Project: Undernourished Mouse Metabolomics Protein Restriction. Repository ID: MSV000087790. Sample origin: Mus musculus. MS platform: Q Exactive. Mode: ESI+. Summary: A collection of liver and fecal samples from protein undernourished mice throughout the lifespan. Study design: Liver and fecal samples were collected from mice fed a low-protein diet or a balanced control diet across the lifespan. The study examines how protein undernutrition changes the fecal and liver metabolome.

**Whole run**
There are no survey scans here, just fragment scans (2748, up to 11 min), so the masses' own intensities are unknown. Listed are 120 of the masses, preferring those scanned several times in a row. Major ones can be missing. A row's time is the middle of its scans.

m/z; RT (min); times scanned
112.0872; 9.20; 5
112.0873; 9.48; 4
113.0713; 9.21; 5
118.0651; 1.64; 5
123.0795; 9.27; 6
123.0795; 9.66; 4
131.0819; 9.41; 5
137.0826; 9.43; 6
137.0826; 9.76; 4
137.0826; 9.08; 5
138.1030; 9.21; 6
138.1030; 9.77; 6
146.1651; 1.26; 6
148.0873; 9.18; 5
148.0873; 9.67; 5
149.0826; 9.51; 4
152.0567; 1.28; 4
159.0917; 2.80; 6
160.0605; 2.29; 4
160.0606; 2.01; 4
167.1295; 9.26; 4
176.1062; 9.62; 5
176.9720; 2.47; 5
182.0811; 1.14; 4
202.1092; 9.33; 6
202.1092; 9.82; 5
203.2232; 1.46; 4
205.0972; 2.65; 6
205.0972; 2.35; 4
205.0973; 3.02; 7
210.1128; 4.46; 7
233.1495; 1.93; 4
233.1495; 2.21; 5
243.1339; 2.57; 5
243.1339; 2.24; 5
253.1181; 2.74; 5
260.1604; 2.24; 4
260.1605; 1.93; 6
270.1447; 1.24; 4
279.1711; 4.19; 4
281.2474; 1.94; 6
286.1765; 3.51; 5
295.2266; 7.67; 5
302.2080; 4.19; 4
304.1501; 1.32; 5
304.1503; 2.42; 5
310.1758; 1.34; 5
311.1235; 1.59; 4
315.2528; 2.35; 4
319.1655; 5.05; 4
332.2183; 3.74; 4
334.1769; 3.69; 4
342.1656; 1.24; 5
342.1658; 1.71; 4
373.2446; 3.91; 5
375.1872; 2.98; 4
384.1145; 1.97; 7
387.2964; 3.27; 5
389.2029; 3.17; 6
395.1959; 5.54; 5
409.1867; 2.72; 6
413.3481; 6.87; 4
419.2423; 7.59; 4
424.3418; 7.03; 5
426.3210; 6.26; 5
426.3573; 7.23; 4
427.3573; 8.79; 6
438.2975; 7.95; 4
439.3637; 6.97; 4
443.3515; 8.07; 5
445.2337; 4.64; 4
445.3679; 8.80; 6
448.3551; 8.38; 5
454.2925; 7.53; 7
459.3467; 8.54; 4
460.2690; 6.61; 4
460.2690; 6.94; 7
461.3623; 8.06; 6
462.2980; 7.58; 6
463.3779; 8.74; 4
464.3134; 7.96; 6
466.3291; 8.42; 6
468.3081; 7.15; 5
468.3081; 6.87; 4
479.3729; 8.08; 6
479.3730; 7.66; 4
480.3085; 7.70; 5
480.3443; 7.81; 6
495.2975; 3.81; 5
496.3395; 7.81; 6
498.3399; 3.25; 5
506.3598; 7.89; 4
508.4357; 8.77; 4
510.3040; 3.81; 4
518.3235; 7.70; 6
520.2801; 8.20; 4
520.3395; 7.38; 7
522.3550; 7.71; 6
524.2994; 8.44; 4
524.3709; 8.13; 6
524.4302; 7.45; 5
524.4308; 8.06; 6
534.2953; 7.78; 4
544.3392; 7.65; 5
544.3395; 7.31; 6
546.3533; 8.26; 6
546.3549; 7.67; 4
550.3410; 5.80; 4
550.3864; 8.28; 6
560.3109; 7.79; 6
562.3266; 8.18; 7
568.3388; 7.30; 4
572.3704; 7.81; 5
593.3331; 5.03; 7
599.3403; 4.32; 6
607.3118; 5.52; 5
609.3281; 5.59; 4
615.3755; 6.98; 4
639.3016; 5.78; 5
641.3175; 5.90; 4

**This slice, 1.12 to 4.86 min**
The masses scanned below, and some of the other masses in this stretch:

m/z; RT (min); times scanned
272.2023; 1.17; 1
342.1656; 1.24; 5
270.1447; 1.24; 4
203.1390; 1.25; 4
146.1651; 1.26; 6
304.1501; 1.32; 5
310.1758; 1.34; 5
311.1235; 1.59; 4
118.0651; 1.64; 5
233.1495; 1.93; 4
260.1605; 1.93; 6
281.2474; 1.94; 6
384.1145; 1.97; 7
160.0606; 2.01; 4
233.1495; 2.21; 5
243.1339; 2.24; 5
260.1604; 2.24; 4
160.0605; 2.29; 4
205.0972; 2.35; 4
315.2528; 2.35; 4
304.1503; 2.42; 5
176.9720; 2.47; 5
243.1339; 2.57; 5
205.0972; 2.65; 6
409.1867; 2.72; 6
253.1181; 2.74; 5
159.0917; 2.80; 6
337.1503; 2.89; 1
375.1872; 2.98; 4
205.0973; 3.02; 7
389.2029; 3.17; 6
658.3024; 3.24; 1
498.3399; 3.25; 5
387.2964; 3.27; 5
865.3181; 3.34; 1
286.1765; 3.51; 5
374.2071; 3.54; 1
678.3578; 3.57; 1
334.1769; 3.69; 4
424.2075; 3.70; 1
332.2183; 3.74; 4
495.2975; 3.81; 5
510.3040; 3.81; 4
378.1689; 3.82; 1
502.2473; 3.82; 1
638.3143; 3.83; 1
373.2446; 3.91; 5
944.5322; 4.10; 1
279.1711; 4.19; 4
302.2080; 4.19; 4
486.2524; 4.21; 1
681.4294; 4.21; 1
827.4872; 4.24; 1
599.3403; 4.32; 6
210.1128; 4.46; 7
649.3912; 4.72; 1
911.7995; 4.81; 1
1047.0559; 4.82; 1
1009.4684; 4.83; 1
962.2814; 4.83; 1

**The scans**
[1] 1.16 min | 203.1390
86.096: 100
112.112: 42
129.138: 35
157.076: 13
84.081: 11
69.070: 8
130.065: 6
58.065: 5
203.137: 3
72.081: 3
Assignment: Ion formula C9H19N2O3+; adduct and structure open. Likely class: Carboxylic acids and derivatives. A better scan would help confirm this.
Peak formulas, by exact mass:
  58.065 = C3H8N+
  69.070 = C5H9+
  84.081 = C5H10N+
  86.096 = C5H12N+
  112.112 = C7H14N+ (loss of C2H5NO3)
  129.138 = C7H17N2+ (loss of C2H2O3)
  203.137 = C9H19N2O3+ (precursor)

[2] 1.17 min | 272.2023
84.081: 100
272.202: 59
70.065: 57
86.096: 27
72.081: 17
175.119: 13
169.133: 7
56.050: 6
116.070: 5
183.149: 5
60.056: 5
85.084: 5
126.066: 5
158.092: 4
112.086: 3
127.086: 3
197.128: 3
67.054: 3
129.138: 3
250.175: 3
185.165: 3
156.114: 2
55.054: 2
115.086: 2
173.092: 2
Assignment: Small ions: 86.096 C5H12N+, 84.081 C5H10N+, 72.081 C4H10N+, 70.065 C4H8N+, 56.050 C3H6N+. Formula: undetermined. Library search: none.

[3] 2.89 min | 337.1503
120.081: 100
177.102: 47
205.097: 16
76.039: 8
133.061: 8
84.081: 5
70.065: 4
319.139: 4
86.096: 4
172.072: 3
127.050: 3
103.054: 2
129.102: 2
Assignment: Tentatively NCC(=O)NC(Cc1ccccc1)C(=O)NCC(=O)NCC(=O)O or a related isomer (C15H20N4O5, [M+H]+). Likely class: Polypeptides.
Peak formulas, by exact mass:
  70.065 = C4H8N+
  76.039 = C2H6NO2+
  84.081 = C5H10N+
  86.096 = C5H12N+
  120.081 = C8H10N+
  133.061 = C4H9N2O3+
  177.102 = C10H13N2O+
  205.097 = C11H13N2O2+
  319.139 = C15H19N4O4+ (loss of H2O)

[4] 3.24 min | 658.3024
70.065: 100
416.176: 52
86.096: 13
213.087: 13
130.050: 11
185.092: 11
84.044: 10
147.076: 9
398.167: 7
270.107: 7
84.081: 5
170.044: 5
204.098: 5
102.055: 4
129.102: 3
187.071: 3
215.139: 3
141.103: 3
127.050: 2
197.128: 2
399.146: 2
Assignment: Tentatively CC(C)CC(NC(=O)C(N)CCC(=O)O)C(=O)N1CCCC1C(=O)NC(CC(=O)O)C(=O)NCC(=O)NC(CCC(N)=O)C(=O)O or a related isomer (C27H43N7O12, [M+H]+). Likely class: Polypeptides.
Peak formulas, by exact mass:
  70.065 = C4H8N+
  84.044 = C4H6NO+
  84.081 = C5H10N+
  86.096 = C5H12N+
  102.055 = C4H8NO2+
  130.050 = C5H8NO3+
  147.076 = C5H11N2O3+
  170.044 = C7H8NO4+
  185.092 = C8H13N2O3+
  204.098 = C7H14N3O4+
  213.087 = C9H13N2O4+
  270.107 = C11H16N3O5+
Structure candidates for C27H43N7O12 [M+H]+, most likely first:
  CC(C)CC(NC(=O)C(N)CCC(=O)O)C(=O)N1CCCC1C(=O)NC(CC(=O)O)C(=O)NCC(=O)NC(CCC(N)=O)C(=O)O, p=38%
  CCC(C)C(NC(=O)C(N)CCC(=O)O)C(=O)N1CCCC1C(=O)NC(CC(=O)O)C(=O)NCC(=O)NC(CCC(N)=O)C(=O)O (in silico), p=7%
  something else, p=55%

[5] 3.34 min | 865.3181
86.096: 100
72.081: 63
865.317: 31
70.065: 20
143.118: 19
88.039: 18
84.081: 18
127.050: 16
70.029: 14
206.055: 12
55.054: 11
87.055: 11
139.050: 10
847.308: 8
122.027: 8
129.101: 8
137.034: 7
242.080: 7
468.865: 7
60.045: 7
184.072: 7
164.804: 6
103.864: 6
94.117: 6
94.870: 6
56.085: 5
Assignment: Small ions: 143.118 C7H15N2O+, 139.050 C6H7N2O2+, 127.050 C5H7N2O2+, 88.039 C3H6NO2+, 87.055 C3H7N2O+, 86.096 C5H12N+, 84.081 C5H10N+, 72.081 C4H10N+, 70.065 C4H8N+, 70.029 C3H4NO+, 60.045 C2H6NO+, 55.054 C4H7+. Formula: undetermined. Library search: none.

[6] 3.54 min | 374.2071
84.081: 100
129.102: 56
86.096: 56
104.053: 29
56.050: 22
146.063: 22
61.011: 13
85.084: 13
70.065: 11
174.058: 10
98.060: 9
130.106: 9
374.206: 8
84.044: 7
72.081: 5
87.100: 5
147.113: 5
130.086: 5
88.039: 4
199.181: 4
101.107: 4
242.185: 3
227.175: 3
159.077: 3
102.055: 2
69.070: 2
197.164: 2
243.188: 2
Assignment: Tentative composition C20H28N3O4+. This ion alone may not settle the call.
Peak formulas, by exact mass:
  56.050 = C3H6N+
  70.065 = C4H8N+
  72.081 = C4H10N+
  84.044 = C4H6NO+
  84.081 = C5H10N+
  86.096 = C5H12N+
  88.039 = C3H6NO2+
  98.060 = C5H8NO+
  101.107 = C5H13N2+
  129.102 = C6H13N2O+
  130.086 = C6H12NO2+
  147.113 = C6H15N2O2+
  199.181 = C11H23N2O+
  374.206 = C20H28N3O4+ (precursor)

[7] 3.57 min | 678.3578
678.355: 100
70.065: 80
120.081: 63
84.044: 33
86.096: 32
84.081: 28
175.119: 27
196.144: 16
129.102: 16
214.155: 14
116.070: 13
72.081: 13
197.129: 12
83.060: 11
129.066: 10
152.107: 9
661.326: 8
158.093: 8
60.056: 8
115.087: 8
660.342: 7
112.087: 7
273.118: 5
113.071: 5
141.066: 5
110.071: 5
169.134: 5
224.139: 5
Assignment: Small ions: 169.134 C9H17N2O+, 158.093 C6H12N3O2+, 152.107 C9H14NO+, 141.066 C6H9N2O2+, 129.102 C6H13N2O+, 129.066 C5H9N2O2+, 120.081 C8H10N+, 116.070 C5H10NO2+, 115.087 C5H11N2O+, 113.071 C5H9N2O+, 112.087 C5H10N3+, 110.071 C5H8N3+, 86.096 C5H12N+, 84.081 C5H10N+, 84.044 C4H6NO+, 83.060 C4H7N2+, 72.081 C4H10N+, 70.065 C4H8N+. Formula: undetermined. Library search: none.

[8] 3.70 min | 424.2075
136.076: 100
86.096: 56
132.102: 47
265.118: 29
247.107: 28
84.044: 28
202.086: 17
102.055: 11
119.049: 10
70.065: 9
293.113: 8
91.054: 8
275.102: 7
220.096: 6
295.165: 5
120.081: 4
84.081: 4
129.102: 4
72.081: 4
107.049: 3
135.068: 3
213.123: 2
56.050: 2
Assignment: Tentatively Glu-Leu-Tyr, CC(C)CC(NC(=O)C(N)CCC(=O)O)C(=O)NC(Cc1ccc(O)cc1)C(=O)O or a related isomer (C20H29N3O7, [M+H]+).
Peak formulas, by exact mass:
  70.065 = C4H8N+
  84.044 = C4H6NO+
  84.081 = C5H10N+
  86.096 = C5H12N+
  91.054 = C7H7+
  102.055 = C4H8NO2+
  119.049 = C8H7O+
  120.081 = C8H10N+
  132.102 = C6H14NO2+
  136.076 = C8H10NO+
  202.086 = C12H12NO2+
  220.096 = C12H14NO3+
  247.107 = C13H15N2O3+
  265.118 = C13H17N2O4+
  275.102 = C14H15N2O4+
  293.113 = C14H17N2O5+
  295.165 = C15H23N2O4+

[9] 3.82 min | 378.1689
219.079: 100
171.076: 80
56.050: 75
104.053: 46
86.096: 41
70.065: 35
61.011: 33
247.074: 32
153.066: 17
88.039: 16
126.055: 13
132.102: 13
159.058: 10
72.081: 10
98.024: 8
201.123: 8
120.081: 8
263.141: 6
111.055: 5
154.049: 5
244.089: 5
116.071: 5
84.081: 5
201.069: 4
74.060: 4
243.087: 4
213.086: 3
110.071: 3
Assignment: C15H28N3O6S+; most likely C15H27N3O6S as [M+H]+. No structure assigned. Likely class: Polypeptides.
Peak formulas, by exact mass:
  56.050 = C3H6N+
  61.011 = C2H5S+
  70.065 = C4H8N+
  72.081 = C4H10N+
  74.060 = C3H8NO+
  84.081 = C5H10N+
  86.096 = C5H12N+
  88.039 = C3H6NO2+
  98.024 = C4H4NO2+
  104.053 = C4H10NS+
  111.055 = C5H7N2O+
  116.071 = C5H10NO2+
  120.081 = C8H10N+
  126.055 = C6H8NO2+
  132.102 = C6H14NO2+
  153.066 = C7H9N2O2+
  154.049 = C7H8NO3+
  159.058 = C6H11N2OS+
  171.076 = C7H11N2O3+
  201.069 = C8H13N2O2S+
  201.123 = C9H17N2O3+
  219.079 = C8H15N2O3S+
  244.089 = C13H14N3S+
  247.074 = C9H15N2O4S+
Structure candidates for C15H27N3O6S [M+H]+, most likely first:
  Asp-Met-Leu, CSCCC(NC(=O)C(N)CC(=O)O)C(=O)NC(CC(C)C)C(=O)O, p=7%
  Asp-Met-Ile, CCC(C)C(NC(=O)C(CCSC)NC(=O)C(N)CC(=O)O)C(=O)O, p=3%
  something else, p=90%

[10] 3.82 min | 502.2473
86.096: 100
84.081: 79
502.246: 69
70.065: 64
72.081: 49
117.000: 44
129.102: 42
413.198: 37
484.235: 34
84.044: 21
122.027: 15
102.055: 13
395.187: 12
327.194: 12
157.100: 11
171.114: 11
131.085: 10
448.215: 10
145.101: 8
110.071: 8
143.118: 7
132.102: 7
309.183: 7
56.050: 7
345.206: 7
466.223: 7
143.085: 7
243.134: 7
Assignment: Small ions: 145.101 C11H13+, 143.118 C7H15N2O+, 143.085 C11H11+, 132.102 C6H14NO2+, 131.085 C10H11+, 129.102 C6H13N2O+, 110.071 C5H8N3+, 102.055 C4H8NO2+, 86.096 C5H12N+, 84.081 C5H10N+, 84.044 C4H6NO+, 72.081 C4H10N+, 70.065 C4H8N+, 56.050 C3H6N+. Formula: undetermined. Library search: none.

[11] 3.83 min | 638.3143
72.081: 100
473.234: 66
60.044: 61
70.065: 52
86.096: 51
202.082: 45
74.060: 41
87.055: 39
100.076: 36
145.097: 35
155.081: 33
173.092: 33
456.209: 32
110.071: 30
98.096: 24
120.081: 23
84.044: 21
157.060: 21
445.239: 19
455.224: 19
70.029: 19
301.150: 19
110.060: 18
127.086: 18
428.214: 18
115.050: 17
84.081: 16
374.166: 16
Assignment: Tentative composition C31H45N5NaO8+. This ion alone may not settle the call.
Peak formulas, by exact mass:
  60.044 = C2H6NO+
  70.029 = C3H4NO+
  70.065 = C4H8N+
  72.081 = C4H10N+
  74.060 = C3H8NO+
  84.044 = C4H6NO+
  84.081 = C5H10N+
  86.096 = C5H12N+
  87.055 = C3H7N2O+
  98.096 = C6H12N+
  100.076 = C5H10NO+
  110.060 = C6H8NO+
  110.071 = C5H8N3+
  115.050 = C4H7N2O2+
  120.081 = C8H10N+
  127.086 = C6H11N2O+
  145.097 = C6H13N2O2+
  155.081 = C7H11N2O2+
  157.060 = C6H9N2O3+
  173.092 = C7H13N2O3+
  202.082 = C7H12N3O4+
  301.150 = C12H21N4O5+
  374.166 = C14H24N5O7+

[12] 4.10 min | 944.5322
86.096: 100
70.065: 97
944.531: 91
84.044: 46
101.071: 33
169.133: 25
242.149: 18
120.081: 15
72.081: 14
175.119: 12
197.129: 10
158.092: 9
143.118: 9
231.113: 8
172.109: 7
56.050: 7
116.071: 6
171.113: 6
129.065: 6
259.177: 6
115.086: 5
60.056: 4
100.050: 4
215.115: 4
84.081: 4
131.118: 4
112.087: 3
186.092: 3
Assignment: Tentative composition C43H70N13O11+.
Peak formulas, by exact mass:
  56.050 = C3H6N+
  70.065 = C4H8N+
  72.081 = C4H10N+
  84.044 = C4H6NO+
  84.081 = C5H10N+
  86.096 = C5H12N+
  100.050 = C3H6N3O+
  101.071 = C4H9N2O+
  115.086 = C5H11N2O+
  116.071 = C5H10NO2+
  120.081 = C8H10N+
  129.065 = C5H9N2O2+
  143.118 = C7H15N2O+
  158.092 = C6H12N3O2+
  169.133 = C9H17N2O+
  171.113 = C8H15N2O2+
  172.109 = C7H14N3O2+
  175.119 = C6H15N4O2+
  197.129 = C10H17N2O2+
  231.113 = C13H15N2O2+
  242.149 = C11H20N3O3+
  259.177 = C11H23N4O3+
  944.531 = C43H70N13O11+ (precursor)

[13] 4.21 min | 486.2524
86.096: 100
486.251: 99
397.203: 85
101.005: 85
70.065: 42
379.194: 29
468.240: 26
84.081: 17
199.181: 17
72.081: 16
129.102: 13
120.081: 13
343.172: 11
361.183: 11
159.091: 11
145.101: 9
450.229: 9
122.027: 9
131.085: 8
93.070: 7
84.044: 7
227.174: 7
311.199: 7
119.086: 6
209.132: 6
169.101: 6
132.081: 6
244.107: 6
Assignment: Small ions: 169.101 C13H13+, 159.091 C10H11N2+, 145.101 C11H13+, 132.081 C9H10N+, 131.085 C10H11+, 129.102 C6H13N2O+, 120.081 C8H10N+, 119.086 C9H11+, 93.070 C7H9+, 86.096 C5H12N+, 84.081 C5H10N+, 84.044 C4H6NO+, 72.081 C4H10N+, 70.065 C4H8N+. Ranked ion formulas (unconfirmed): C24H40NO7S+ 0.37. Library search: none.

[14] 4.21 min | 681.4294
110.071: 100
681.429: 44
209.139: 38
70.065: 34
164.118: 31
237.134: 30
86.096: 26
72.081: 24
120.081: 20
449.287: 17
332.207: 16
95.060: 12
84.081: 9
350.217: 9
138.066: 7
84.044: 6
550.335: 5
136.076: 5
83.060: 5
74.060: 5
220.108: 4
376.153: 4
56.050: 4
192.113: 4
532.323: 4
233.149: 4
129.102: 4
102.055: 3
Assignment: C32H57N8O8+; most likely C32H56N8O8 as [M+H]+. No structure assigned.
Peak formulas, by exact mass:
  70.065 = C4H8N+
  72.081 = C4H10N+
  74.060 = C3H8NO+
  83.060 = C4H7N2+
  84.044 = C4H6NO+
  84.081 = C5H10N+
  86.096 = C5H12N+
  95.060 = C5H7N2+
  110.071 = C5H8N3+
  120.081 = C8H10N+
  136.076 = C8H10NO+
  138.066 = C6H8N3O+
  164.118 = C9H14N3+
  209.139 = C10H17N4O+
  350.217 = C16H32NO7+
  449.287 = C22H37N6O4+
  681.429 = C32H57N8O8+ (precursor)

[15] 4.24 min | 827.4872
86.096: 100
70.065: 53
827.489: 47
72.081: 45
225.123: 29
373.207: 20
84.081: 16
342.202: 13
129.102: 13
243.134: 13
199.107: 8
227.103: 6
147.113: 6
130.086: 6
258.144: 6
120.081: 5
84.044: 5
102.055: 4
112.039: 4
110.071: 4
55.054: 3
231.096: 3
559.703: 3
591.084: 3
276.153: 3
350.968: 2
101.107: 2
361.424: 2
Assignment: Small ions: 147.113 C6H15N2O2+, 130.086 C6H12NO2+, 129.102 C6H13N2O+, 120.081 C8H10N+, 86.096 C5H12N+, 84.081 C5H10N+, 72.081 C4H10N+, 70.065 C4H8N+. Formula: undetermined. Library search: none.

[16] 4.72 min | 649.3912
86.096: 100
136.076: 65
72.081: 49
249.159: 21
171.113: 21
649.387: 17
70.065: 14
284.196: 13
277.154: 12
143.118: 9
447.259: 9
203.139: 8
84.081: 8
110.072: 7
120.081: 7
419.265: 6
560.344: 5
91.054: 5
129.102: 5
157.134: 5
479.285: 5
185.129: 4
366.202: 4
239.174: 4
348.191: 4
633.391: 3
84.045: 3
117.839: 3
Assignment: Tentatively CC(C)CC(NC(=O)C(NC(=O)C(C)NC(=O)C(C)NC(=O)C(CC(C)C)NC(=O)C(N)Cc1ccc(O)cc1)C(C)C)C(=O)O or a related isomer (C32H52N6O8, [M+H]+). Likely class: Carboxylic acids and derivatives.
Peak formulas, by exact mass:
  70.065 = C4H8N+
  72.081 = C4H10N+
  84.081 = C5H10N+
  86.096 = C5H12N+
  91.054 = C7H7+
  110.072 = C5H8N3+
  120.081 = C8H10N+
  129.102 = C6H13N2O+
  136.076 = C8H10NO+
  143.118 = C7H15N2O+
  157.134 = C8H17N2O+
  171.113 = C8H15N2O2+
  185.129 = C9H17N2O2+
  203.139 = C9H19N2O3+
  249.159 = C14H21N2O2+
  277.154 = C15H21N2O3+
  284.196 = C14H26N3O3+
  366.202 = C18H28N3O5+
  447.259 = C23H35N4O5+
  479.285 = C24H39N4O6+
  560.344 = C29H46N5O6+ (loss of C3H7NO2)
  649.387 = C32H53N6O8+ (precursor)
Structure candidates for C32H52N6O8 [M+H]+, most likely first:
  CC(C)CC(NC(=O)C(NC(=O)C(C)NC(=O)C(C)NC(=O)C(CC(C)C)NC(=O)C(N)Cc1ccc(O)cc1)C(C)C)C(=O)O, p=27%
  something else, p=73%

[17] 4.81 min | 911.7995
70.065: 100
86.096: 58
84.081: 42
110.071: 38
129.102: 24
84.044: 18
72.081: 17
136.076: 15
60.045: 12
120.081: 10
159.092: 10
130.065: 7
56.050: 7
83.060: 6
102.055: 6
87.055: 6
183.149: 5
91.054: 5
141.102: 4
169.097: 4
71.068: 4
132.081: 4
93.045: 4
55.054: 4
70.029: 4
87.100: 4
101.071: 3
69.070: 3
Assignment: Small ions: 159.092 C10H11N2+, 136.076 C8H10NO+, 130.065 C9H8N+, 129.102 C6H13N2O+, 120.081 C8H10N+, 110.071 C5H8N3+, 102.055 C4H8NO2+, 87.055 C3H7N2O+, 86.096 C5H12N+, 84.081 C5H10N+, 84.044 C4H6NO+, 83.060 C4H7N2+, 72.081 C4H10N+, 70.065 C4H8N+, 60.045 C2H6NO+, 56.050 C3H6N+. Formula: undetermined. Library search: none.

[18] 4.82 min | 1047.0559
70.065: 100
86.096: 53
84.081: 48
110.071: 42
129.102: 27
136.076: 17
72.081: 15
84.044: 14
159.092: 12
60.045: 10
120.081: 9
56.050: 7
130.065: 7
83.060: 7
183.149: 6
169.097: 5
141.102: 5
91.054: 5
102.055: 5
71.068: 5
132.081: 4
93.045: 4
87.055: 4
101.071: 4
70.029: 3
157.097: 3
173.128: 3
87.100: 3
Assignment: Small ions: 169.097 C8H13N2O2+, 159.092 C10H11N2+, 141.102 C7H13N2O+, 136.076 C8H10NO+, 130.065 C9H8N+, 129.102 C6H13N2O+, 120.081 C8H10N+, 110.071 C5H8N3+, 86.096 C5H12N+, 84.081 C5H10N+, 84.044 C4H6NO+, 83.060 C4H7N2+, 72.081 C4H10N+, 70.065 C4H8N+, 60.045 C2H6NO+, 56.050 C3H6N+. Formula: undetermined. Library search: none.

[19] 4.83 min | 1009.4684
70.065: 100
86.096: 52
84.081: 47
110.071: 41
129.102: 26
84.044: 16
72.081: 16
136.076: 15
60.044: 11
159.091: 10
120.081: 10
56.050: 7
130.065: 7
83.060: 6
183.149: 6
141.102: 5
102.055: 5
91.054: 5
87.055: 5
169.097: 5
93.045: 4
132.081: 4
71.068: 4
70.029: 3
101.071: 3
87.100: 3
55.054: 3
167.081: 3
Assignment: Small ions: 159.091 C10H11N2+, 141.102 C7H13N2O+, 136.076 C8H10NO+, 130.065 C9H8N+, 129.102 C6H13N2O+, 120.081 C8H10N+, 110.071 C5H8N3+, 102.055 C4H8NO2+, 91.054 C7H7+, 86.096 C5H12N+, 84.081 C5H10N+, 84.044 C4H6NO+, 83.060 C4H7N2+, 72.081 C4H10N+, 70.065 C4H8N+, 60.044 C2H6NO+, 56.050 C3H6N+. Formula: undetermined. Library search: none.

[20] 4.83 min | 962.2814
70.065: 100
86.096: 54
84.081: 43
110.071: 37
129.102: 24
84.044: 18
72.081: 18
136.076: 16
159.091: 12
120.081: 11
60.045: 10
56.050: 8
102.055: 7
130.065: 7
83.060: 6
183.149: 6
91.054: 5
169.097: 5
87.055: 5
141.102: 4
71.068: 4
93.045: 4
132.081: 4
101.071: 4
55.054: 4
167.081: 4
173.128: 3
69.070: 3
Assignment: Small ions: 159.091 C10H11N2+, 136.076 C8H10NO+, 130.065 C9H8N+, 129.102 C6H13N2O+, 120.081 C8H10N+, 110.071 C5H8N3+, 102.055 C4H8NO2+, 91.054 C7H7+, 86.096 C5H12N+, 84.081 C5H10N+, 84.044 C4H6NO+, 83.060 C4H7N2+, 72.081 C4H10N+, 70.065 C4H8N+, 60.045 C2H6NO+, 56.050 C3H6N+. Formula: undetermined. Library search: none.

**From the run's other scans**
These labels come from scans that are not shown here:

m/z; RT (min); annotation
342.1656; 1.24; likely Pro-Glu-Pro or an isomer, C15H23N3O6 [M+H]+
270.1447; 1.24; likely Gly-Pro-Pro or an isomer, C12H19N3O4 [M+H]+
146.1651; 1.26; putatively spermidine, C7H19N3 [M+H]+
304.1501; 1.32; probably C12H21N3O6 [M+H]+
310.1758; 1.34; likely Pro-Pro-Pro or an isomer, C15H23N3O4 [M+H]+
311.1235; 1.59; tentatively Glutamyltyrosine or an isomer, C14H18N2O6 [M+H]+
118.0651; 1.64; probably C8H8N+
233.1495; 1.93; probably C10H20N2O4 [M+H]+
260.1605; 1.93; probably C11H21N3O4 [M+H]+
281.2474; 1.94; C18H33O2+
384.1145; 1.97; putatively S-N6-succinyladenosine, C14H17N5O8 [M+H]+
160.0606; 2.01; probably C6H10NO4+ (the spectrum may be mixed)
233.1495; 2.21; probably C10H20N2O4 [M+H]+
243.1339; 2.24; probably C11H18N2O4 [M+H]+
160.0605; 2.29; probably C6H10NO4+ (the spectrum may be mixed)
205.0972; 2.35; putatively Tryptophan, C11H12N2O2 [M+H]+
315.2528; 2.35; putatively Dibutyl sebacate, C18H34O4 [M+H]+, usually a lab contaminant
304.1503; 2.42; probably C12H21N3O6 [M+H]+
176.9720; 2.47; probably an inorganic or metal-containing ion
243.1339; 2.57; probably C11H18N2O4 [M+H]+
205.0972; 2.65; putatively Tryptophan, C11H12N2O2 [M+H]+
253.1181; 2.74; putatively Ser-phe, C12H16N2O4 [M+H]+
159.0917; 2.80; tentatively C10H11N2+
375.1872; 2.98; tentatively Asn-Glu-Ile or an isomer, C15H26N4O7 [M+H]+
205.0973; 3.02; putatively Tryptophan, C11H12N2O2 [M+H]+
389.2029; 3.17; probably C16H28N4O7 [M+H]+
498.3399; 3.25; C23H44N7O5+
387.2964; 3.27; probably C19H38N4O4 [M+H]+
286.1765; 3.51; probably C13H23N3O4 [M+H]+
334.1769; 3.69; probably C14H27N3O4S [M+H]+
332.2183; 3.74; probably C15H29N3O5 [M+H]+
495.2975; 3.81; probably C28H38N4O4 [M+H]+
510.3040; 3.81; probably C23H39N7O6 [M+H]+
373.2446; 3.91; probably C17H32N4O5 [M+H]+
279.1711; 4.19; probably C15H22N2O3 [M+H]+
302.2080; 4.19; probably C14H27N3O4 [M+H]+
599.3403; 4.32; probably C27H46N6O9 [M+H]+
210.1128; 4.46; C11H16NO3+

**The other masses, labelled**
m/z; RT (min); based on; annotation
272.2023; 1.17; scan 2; unknown
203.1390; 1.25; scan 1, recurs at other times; probably C9H19N2O3+ (perhaps background, or a peak's tail)
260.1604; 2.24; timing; probably [M+NH4]+ of the molecule that gives 243.1339 (C11H18N2O4)
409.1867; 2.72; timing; probably [2M+H]+ of the molecule that gives 205.0972 (putatively Tryptophan)
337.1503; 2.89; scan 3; tentatively NCC(=O)NC(Cc1ccccc1)C(=O)NCC(=O)NCC(=O)O or an isomer, C15H20N4O5 [M+H]+
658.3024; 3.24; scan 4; tentatively CC(C)CC(NC(=O)C(N)CCC(=O)O)C(=O)N1CCCC1C(=O)NC(CC(=O)O)C(=O)NCC(=O)NC(CCC(N)=O)C(=O)O or an isomer, C27H43N7O12 [M+H]+
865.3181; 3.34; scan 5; unknown
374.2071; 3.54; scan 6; tentatively C20H28N3O4+
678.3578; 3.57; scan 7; unknown
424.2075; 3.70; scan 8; tentatively Glu-Leu-Tyr or an isomer, C20H29N3O7 [M+H]+
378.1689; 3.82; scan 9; probably C15H27N3O6S [M+H]+
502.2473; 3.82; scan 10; unknown
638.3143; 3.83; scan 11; tentatively C31H45N5NaO8+
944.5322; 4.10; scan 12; tentatively C43H70N13O11+
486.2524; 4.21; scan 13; unknown
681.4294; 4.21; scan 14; probably C32H56N8O8 [M+H]+
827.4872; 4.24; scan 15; unknown
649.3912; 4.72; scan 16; tentatively CC(C)CC(NC(=O)C(NC(=O)C(C)NC(=O)C(C)NC(=O)C(CC(C)C)NC(=O)C(N)Cc1ccc(O)cc1)C(C)C)C(=O)O or an isomer, C32H52N6O8 [M+H]+
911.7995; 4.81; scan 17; unknown
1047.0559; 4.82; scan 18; unknown
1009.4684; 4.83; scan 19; unknown
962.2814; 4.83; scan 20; unknown

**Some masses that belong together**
- At 2.24 min, 2 masses probably come from one molecule, C11H18N2O4: 243.1339 [M+H]+ and 260.1604 [M+NH4]+.
- At 2.65 min, 2 masses probably come from one molecule, putatively Tryptophan (C11H12N2O2): 205.0972 [M+H]+ and 409.1867 [2M+H]+.